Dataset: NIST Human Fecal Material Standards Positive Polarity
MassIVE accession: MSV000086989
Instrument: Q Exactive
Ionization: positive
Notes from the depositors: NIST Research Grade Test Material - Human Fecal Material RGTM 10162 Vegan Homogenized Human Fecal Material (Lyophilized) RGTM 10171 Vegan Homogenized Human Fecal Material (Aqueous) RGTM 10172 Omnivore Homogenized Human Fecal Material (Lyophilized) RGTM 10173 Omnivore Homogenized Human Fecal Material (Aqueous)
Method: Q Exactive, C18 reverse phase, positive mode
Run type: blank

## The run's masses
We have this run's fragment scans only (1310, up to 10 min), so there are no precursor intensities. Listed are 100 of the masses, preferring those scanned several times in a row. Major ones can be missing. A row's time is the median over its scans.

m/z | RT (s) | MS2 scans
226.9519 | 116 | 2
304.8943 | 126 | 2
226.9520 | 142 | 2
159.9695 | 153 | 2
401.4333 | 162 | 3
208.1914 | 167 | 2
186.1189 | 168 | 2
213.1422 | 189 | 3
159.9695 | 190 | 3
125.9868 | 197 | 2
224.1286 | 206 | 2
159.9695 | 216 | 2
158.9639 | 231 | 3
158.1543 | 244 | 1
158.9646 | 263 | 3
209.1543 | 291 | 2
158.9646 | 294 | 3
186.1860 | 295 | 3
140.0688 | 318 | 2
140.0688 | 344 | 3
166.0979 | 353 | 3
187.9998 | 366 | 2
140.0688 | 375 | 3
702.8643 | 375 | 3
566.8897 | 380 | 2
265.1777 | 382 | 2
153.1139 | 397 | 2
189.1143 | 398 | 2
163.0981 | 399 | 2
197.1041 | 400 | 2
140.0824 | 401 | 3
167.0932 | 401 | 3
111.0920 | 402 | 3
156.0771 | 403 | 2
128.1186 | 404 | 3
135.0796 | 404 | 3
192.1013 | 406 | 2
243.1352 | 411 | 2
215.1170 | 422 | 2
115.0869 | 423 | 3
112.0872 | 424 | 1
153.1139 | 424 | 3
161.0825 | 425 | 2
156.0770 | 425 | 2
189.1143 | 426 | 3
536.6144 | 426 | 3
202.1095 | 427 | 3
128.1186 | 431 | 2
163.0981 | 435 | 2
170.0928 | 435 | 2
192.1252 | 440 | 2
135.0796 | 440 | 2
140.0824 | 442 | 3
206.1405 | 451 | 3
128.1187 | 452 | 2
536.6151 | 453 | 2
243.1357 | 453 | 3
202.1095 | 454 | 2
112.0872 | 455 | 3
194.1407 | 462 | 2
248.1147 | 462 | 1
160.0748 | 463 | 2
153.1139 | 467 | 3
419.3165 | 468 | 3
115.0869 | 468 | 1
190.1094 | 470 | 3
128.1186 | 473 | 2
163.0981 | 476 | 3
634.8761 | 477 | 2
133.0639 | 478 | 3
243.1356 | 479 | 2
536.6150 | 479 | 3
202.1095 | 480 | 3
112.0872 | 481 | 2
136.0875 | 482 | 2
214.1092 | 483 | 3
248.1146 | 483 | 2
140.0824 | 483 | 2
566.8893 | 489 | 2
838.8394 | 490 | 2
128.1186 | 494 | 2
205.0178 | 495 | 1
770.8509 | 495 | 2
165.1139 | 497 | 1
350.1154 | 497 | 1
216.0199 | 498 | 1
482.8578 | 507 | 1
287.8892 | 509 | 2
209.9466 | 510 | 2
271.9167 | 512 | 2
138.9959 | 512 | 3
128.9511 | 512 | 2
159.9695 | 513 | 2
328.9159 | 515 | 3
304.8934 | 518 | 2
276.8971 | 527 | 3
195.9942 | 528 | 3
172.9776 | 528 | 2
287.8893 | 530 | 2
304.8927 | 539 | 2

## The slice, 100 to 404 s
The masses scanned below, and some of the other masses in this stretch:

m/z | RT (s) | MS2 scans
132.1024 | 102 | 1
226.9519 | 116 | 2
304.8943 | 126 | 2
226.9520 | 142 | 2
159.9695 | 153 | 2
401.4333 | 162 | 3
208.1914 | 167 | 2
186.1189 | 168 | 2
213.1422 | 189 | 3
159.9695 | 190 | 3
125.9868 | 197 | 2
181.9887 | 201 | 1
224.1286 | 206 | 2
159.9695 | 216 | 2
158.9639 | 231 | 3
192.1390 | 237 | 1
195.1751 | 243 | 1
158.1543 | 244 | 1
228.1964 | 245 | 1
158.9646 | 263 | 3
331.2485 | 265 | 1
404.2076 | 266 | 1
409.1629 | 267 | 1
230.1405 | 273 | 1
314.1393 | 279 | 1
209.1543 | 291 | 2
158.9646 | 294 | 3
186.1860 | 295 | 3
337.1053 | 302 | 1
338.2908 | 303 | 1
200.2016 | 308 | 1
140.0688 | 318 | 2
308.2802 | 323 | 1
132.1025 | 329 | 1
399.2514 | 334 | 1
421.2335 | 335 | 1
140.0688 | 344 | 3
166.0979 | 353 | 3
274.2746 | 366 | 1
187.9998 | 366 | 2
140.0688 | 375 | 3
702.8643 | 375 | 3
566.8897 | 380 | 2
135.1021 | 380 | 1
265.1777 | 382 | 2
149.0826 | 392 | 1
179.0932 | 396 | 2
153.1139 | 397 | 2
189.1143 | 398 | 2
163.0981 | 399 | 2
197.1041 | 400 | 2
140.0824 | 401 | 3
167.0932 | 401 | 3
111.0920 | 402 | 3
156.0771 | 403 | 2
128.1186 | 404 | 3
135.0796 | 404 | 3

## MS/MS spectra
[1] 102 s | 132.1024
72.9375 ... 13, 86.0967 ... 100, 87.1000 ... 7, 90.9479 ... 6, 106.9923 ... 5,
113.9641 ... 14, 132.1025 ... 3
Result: Likely formula C6H13NO2 ([M+H]+, ion C6H14NO2+). Class: Carboxylic acids and derivatives.
Annotated peaks:
86.0967 = C5H12N+
132.1025 = precursor
Chance of each structure for C6H13NO2 [M+H]+:
Leucine, CC(C)CC(N)C(=O)O: 0.17
Isoleucine, CCC(C)C(N)C(=O)O: 0.12
Norleucine, CCCCC(N)C(=O)O: 0.05
something else: 0.66

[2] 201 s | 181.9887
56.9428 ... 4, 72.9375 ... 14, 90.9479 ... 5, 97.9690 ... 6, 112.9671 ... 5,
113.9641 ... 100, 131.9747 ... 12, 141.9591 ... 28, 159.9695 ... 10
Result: Reads as inorganic or metal-containing ion.

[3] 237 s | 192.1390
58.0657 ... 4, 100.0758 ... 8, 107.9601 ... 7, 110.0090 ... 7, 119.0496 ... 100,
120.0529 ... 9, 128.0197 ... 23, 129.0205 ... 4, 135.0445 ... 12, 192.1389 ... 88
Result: The ion is C12H18NO+. Class: Benzene and substituted derivatives.
Annotated peaks:
58.0657 = C3H8N+
100.0758 = C5H10NO+
119.0496 = C8H7O+
192.1389 = precursor

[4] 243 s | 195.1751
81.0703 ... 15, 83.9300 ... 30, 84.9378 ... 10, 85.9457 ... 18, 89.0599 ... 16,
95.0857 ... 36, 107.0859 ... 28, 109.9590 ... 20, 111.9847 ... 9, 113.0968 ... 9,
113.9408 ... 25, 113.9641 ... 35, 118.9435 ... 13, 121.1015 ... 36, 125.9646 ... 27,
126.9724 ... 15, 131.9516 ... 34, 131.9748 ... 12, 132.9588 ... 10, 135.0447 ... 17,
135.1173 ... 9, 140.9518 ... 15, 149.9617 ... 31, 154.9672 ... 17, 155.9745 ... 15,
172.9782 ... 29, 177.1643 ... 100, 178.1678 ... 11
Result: Likely formula C13H22O ([M+H]+, ion C13H23O+). Much of the strong signal is not assigned to this ion.

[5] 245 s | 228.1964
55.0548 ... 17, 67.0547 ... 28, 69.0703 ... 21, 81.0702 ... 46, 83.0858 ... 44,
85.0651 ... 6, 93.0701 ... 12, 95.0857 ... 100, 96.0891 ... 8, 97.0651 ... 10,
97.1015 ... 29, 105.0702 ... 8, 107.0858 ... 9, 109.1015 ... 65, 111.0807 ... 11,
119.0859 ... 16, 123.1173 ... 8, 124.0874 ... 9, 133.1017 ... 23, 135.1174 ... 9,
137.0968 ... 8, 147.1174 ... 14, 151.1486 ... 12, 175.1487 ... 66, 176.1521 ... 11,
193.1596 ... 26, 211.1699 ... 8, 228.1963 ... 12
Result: The ion is C13H26NO2+. Class: Fatty Acyls.
Annotated peaks:
55.0548 = C4H7+
67.0547 = C5H7+
69.0703 = C5H9+
81.0702 = C6H9+
83.0858 = C6H11+
85.0651 = C5H9O+
93.0701 = C7H9+
95.0857 = C7H11+
97.0651 = C6H9O+
97.1015 = C7H13+
105.0702 = C8H9+
107.0858 = C8H11+
109.1015 = C8H13+
111.0807 = C7H11O+
119.0859 = C9H11+
123.1173 = C9H15+
133.1017 = C10H13+
135.1174 = C10H15+
147.1174 = C11H15+
151.1486 = C11H19+
175.1487 = C13H19+
193.1596 = C13H21O+
211.1699 = C13H23O2+
228.1963 = precursor

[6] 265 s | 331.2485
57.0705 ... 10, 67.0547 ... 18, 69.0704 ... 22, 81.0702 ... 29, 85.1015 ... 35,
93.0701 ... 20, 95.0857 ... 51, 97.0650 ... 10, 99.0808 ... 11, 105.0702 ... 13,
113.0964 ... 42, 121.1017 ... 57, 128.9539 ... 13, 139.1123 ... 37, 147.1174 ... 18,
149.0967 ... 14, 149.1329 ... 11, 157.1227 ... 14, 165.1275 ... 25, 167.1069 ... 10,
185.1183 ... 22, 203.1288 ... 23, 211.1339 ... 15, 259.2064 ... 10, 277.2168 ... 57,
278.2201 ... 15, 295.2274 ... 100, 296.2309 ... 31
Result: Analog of FA 18:1;O2; mass difference +15.9949, +O. Ion C18H35O5+, neutral C18H34O5. The link is tentative.
Annotated peaks:
57.0705 = C4H9+
67.0547 = C5H7+
69.0704 = C5H9+
81.0702 = C6H9+
85.1015 = C6H13+
93.0701 = C7H9+
95.0857 = C7H11+
97.0650 = C6H9O+
99.0808 = C6H11O+
113.0964 = C7H13O+
121.1017 = C9H13+
139.1123 = C9H15O+
147.1174 = C11H15+
149.0967 = C10H13O+
149.1329 = C11H17+
165.1275 = C11H17O+
167.1069 = C10H15O2+
203.1288 = C10H19O4+
259.2064 = C18H27O+
277.2168 = C18H29O2+
295.2274 = C18H31O3+

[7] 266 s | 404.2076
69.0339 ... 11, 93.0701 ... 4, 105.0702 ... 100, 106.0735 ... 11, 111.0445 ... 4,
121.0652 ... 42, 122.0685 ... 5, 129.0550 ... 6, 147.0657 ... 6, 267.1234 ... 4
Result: Likely formula C22H26O6 ([M+NH4]+, ion C22H30NO6+).
Annotated peaks:
69.0339 = C4H5O+
93.0701 = C7H9+
105.0702 = C8H9+
121.0652 = C8H9O+
129.0550 = C6H9O3+
147.0657 = C6H11O4+
Chance of each structure for C22H26O6 [M+NH4]+:
Cc1ccc(C2OC3COC(c4ccc(C)cc4)OC3C(C(O)CO)O2)cc1: 0.47
Cc1ccc(C2OCC(C(O)C(O)C3COC(c4ccc(C)cc4)O3)O2)cc1: 0.09
Cc1ccccc1C1OC2COC(c3ccccc3C)OC2C(C(O)CO)O1: 0.04
Cc1ccc(C2OCC(C3OC(c4ccc(C)cc4)OC3C(O)CO)O2)cc1: 0.03
something else: 0.37

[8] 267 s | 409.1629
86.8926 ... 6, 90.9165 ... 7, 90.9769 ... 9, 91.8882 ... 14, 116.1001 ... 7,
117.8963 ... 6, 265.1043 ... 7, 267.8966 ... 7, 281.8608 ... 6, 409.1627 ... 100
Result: Elutes with scan 7, and together they fit one molecule, C22H26O6, as [M+NH4]+ there and [M+Na]+ here. The ion is then C22H26NaO6+.

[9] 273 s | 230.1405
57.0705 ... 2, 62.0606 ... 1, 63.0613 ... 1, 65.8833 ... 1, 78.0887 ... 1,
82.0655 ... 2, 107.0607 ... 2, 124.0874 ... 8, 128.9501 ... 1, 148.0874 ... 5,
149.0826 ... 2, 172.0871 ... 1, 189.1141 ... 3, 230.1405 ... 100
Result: The ion is C12H16N5+. Class: Diazines.
Annotated peaks:
57.0705 = C4H9+
82.0655 = C5H8N+
107.0607 = C6H7N2+
124.0874 = C6H10N3+
148.0874 = C8H10N3+
149.0826 = C7H9N4+
172.0871 = C10H10N3+
189.1141 = C10H13N4+
230.1405 = precursor

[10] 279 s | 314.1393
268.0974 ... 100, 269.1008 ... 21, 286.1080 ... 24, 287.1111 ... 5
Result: [M+H]+ of C18H19NO4: Coumarin 314, CCOC(=O)c1cc2cc3c4c(c2oc1=O)CCCN4CCC3. Class: Coumarins and derivatives.
Annotated peaks:
268.0974 = C16H14NO3+
286.1080 = C16H16NO4+
Chance of each structure for C18H19NO4 [M+H]+:
Coumarin 314, CCOC(=O)c1cc2cc3c4c(c2oc1=O)CCCN4CCC3: 0.94
something else: 0.06

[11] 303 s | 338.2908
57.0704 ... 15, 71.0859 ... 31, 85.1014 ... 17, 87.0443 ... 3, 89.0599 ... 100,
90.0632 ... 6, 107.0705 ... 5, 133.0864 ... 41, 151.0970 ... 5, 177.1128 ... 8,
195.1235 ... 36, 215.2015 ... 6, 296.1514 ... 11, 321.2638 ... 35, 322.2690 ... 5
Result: Likely formula C17H36O5 ([M+NH4]+, ion C17H40NO5+). Class: Organooxygen compounds.
Annotated peaks:
57.0704 = C4H9+
71.0859 = C5H11+
85.1014 = C6H13+
107.0705 = C4H11O3+
151.0970 = C6H15O4+
195.1235 = C8H19O5+
321.2638 = C17H37O5+
Chance of each structure for C17H36O5 [M+NH4]+:
2-[2-[2-(2-nonoxyethoxy)ethoxy]ethoxy]ethanol, CCCCCCCCCOCCOCCOCCOCCO: 0.29
2-[2-[2-[2-(7-methyloctoxy)ethoxy]ethoxy]ethoxy]ethanol, CC(C)CCCCCCOCCOCCOCCOCCO: 0.18
2-[2-[2-[2-(6-methyloctoxy)ethoxy]ethoxy]ethoxy]ethanol, CCC(C)CCCCCOCCOCCOCCOCCO: 0.09
something else: 0.44

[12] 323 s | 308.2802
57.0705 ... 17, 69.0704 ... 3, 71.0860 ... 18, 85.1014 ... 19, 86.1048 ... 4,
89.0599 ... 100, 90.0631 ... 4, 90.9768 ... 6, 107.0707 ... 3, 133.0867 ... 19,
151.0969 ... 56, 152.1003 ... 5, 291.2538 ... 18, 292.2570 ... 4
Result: Likely formula C16H34O4 ([M+NH4]+, ion C16H38NO4+). Class: Organooxygen compounds.
Annotated peaks:
57.0705 = C4H9+
71.0860 = C5H11+
85.1014 = C6H13+
151.0969 = C6H15O4+
291.2538 = C16H35O4+
Chance of each structure for C16H34O4 [M+NH4]+:
2-[2-(2-decoxyethoxy)ethoxy]ethanol, CCCCCCCCCCOCCOCCOCCO: 0.49
2-[2-[2-(8-methylnonoxy)ethoxy]ethoxy]ethanol, CC(C)CCCCCCCOCCOCCOCCO: 0.14
2-[2-[2-(3-methylnonoxy)ethoxy]ethoxy]ethanol, CCCCCCC(C)CCOCCOCCOCCO: 0.06
2-[2-[2-(7-methylnonoxy)ethoxy]ethoxy]ethanol, CCC(C)CCCCCCOCCOCCOCCO: 0.04
something else: 0.27

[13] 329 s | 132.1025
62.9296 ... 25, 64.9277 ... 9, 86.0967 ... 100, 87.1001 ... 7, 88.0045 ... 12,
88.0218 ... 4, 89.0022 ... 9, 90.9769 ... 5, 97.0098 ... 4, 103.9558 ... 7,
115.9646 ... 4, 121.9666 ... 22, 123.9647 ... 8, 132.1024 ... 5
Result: Likely formula C6H13NO2 ([M+H]+, ion C6H14NO2+). Class: Carboxylic acids and derivatives.
Annotated peaks:
86.0967 = C5H12N+
132.1024 = precursor
Chance of each structure for C6H13NO2 [M+H]+:
Leucine, CC(C)CC(N)C(=O)O: 0.39
Isoleucine, CCC(C)C(N)C(=O)O: 0.13
something else: 0.48

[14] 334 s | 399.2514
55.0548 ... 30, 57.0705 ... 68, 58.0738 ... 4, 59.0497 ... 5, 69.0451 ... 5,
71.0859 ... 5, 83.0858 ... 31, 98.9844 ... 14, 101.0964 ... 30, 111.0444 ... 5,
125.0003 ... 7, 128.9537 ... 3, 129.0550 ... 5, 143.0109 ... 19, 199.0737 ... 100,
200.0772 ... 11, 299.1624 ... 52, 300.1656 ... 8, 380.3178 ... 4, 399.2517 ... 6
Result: [M+H]+ of C18H39O7P: Tri(butoxyethyl)phosphate, CCCCOCCOP(=O)(OCCOCCCC)OCCOCCCC. Class: Organic phosphoric acids and derivatives.
Annotated peaks:
55.0548 = C4H7+
57.0705 = C4H9+
59.0497 = C3H7O+
71.0859 = C5H11+
83.0858 = C6H11+
98.9844 = H4O4P+
101.0964 = C6H13O+
111.0444 = C6H7O2+
125.0003 = C2H6O4P+
129.0550 = C6H9O3+
143.0109 = C2H8O5P+
199.0737 = C6H16O5P+
299.1624 = C12H28O6P+
399.2517 = precursor
Chance of each structure for C18H39O7P [M+H]+:
Tri(butoxyethyl)phosphate, CCCCOCCOP(=O)(OCCOCCCC)OCCOCCCC: 0.96
something else: 0.04

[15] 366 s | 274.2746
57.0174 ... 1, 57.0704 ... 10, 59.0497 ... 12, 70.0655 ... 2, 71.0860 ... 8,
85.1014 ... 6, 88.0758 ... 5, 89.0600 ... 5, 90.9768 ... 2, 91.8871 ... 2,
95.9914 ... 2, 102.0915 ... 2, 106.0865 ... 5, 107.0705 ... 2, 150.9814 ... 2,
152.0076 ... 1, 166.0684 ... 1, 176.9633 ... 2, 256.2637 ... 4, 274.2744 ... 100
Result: The ion is C16H36NO2+.
Annotated peaks:
57.0704 = C4H9+
59.0497 = C3H7O+
70.0655 = C4H8N+
71.0860 = C5H11+
85.1014 = C6H13+
88.0758 = C4H10NO+
102.0915 = C5H12NO+
106.0865 = C4H12NO2+
256.2637 = C16H34NO+
274.2744 = precursor

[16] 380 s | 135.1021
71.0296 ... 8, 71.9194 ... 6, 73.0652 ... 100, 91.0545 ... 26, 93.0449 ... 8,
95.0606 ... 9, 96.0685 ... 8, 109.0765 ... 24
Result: Likely formula C6H14O3 ([M+H]+, ion C6H15O3+). Class: Organooxygen compounds.
Annotated peaks:
73.0652 = C4H9O+
Chance of each structure for C6H14O3 [M+H]+:
2-(2-Ethoxyethoxy)ethanol, CCOCCOCCO: 0.46
something else: 0.54

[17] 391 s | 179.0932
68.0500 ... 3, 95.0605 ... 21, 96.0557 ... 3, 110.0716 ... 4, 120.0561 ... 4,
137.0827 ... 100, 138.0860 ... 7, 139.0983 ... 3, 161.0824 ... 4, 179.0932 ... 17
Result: The ion is C8H11N4O+.
Annotated peaks:
95.0605 = C5H7N2+
110.0716 = C5H8N3+
137.0827 = C6H9N4+
161.0824 = C8H9N4+
179.0932 = precursor

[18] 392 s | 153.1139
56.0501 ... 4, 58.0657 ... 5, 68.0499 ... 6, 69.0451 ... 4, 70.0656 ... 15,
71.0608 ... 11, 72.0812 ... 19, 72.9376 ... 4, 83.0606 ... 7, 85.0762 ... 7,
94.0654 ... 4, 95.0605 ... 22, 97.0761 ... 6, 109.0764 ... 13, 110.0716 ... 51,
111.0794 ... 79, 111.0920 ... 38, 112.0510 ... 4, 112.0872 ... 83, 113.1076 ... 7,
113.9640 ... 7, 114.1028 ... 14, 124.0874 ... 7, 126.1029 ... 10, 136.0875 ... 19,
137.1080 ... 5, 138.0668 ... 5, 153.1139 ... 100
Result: The ion is C7H13N4+.
Annotated peaks:
56.0501 = C3H6N+
58.0657 = C3H8N+
68.0499 = C4H6N+
69.0451 = C3H5N2+
70.0656 = C4H8N+
71.0608 = C3H7N2+
72.0812 = C4H10N+
83.0606 = C4H7N2+
85.0762 = C4H9N2+
94.0654 = C6H8N+
95.0605 = C5H7N2+
97.0761 = C5H9N2+
109.0764 = C6H9N2+
110.0716 = C5H8N3+
111.0920 = C6H11N2+
112.0872 = C5H10N3+
113.1076 = C6H13N2+
114.1028 = C5H12N3+
124.0874 = C6H10N3+
126.1029 = C6H12N3+
136.0875 = C7H10N3+
153.1139 = precursor

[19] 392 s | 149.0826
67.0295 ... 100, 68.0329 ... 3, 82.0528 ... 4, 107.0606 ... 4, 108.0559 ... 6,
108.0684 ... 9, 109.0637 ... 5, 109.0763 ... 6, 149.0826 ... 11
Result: The ion is C7H9N4+.
Annotated peaks:
67.0295 = C3H3N2+
108.0559 = C5H6N3+
109.0763 = C6H9N2+
149.0826 = precursor

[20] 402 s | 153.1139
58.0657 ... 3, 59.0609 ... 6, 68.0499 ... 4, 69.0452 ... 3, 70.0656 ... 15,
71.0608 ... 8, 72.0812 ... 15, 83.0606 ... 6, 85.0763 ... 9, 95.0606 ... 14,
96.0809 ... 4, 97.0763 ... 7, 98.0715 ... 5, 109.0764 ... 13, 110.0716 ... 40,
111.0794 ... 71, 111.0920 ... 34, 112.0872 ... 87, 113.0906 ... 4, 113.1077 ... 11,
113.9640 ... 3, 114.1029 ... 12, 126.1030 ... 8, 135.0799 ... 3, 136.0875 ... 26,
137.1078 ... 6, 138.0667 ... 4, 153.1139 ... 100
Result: The ion is C7H13N4+.
Annotated peaks:
59.0609 = C2H7N2+
68.0499 = C4H6N+
70.0656 = C4H8N+
71.0608 = C3H7N2+
72.0812 = C4H10N+
83.0606 = C4H7N2+
85.0763 = C4H9N2+
95.0606 = C5H7N2+
96.0809 = C6H10N+
97.0763 = C5H9N2+
98.0715 = C4H8N3+
109.0764 = C6H9N2+
110.0716 = C5H8N3+
111.0920 = C6H11N2+
112.0872 = C5H10N3+
113.1077 = C6H13N2+
114.1029 = C5H12N3+
126.1030 = C6H12N3+
136.0875 = C7H10N3+
153.1139 = precursor

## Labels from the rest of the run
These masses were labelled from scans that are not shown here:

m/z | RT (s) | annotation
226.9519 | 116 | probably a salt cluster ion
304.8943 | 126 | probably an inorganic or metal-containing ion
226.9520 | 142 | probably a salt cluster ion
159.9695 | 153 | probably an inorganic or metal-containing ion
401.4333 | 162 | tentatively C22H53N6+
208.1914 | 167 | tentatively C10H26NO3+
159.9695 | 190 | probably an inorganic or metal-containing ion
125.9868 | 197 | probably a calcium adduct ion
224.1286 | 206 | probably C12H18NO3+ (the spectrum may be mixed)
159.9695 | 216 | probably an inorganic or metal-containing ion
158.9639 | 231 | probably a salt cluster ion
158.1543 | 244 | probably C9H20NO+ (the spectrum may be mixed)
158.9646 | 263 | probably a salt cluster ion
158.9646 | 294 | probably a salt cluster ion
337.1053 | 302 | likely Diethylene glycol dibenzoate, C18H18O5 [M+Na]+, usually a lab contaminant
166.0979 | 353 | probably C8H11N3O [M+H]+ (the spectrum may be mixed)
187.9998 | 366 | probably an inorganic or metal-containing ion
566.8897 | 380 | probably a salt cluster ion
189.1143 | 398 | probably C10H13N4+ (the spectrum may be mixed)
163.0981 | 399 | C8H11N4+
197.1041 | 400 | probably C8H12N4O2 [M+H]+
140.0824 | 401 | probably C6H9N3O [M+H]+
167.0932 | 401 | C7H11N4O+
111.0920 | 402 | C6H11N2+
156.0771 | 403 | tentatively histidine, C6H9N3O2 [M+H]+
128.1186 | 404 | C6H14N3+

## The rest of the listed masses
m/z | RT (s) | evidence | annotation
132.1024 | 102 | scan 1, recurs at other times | probably C6H13NO2 [M+H]+ (perhaps background, or a peak's tail)
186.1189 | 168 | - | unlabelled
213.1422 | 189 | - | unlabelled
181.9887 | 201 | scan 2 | probably an inorganic or metal-containing ion
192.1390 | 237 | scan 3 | C12H18NO+
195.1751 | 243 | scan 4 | probably C13H22O [M+H]+ (the spectrum may be mixed)
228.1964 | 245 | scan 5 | C13H26NO2+
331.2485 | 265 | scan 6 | C18H35O5+
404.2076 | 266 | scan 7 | probably C22H26O6 [M+NH4]+
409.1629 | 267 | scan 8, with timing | probably [M+Na]+ of the molecule that gives 404.2076 (C22H26O6)
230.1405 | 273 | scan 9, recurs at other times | C12H16N5+ (perhaps background, or a peak's tail)
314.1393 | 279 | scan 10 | Coumarin 314, C18H19NO4 [M+H]+, usually a lab contaminant
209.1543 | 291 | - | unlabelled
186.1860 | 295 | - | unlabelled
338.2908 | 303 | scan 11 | probably C17H36O5 [M+NH4]+
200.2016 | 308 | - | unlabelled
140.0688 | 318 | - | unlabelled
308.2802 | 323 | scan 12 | probably C16H34O4 [M+NH4]+
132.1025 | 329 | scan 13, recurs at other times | probably C6H13NO2 [M+H]+ (perhaps background, or a peak's tail)
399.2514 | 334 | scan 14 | Tri(butoxyethyl)phosphate, C18H39O7P [M+H]+, usually a lab contaminant
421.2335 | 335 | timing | probably [M+Na]+ of the molecule that gives 399.2514 (Tri(butoxyethyl)phosphate), usually a lab contaminant
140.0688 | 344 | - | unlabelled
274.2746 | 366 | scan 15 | C16H36NO2+
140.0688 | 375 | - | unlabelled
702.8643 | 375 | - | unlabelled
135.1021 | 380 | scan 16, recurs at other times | probably C6H14O3 [M+H]+ (perhaps background, or a peak's tail)
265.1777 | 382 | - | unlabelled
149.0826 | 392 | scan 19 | C7H9N4+
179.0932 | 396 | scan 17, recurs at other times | C8H11N4O+ (perhaps background, or a peak's tail)
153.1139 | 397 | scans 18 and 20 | C7H13N4+
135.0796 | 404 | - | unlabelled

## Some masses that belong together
- At 266 s, 2 masses probably come from one molecule, C22H26O6: 404.2076 [M+NH4]+ and 409.1629 [M+Na]+.
- At 334 s, 2 masses probably come from one molecule, Tri(butoxyethyl)phosphate (C18H39O7P), usually a lab contaminant: 399.2514 [M+H]+ and 421.2335 [M+Na]+.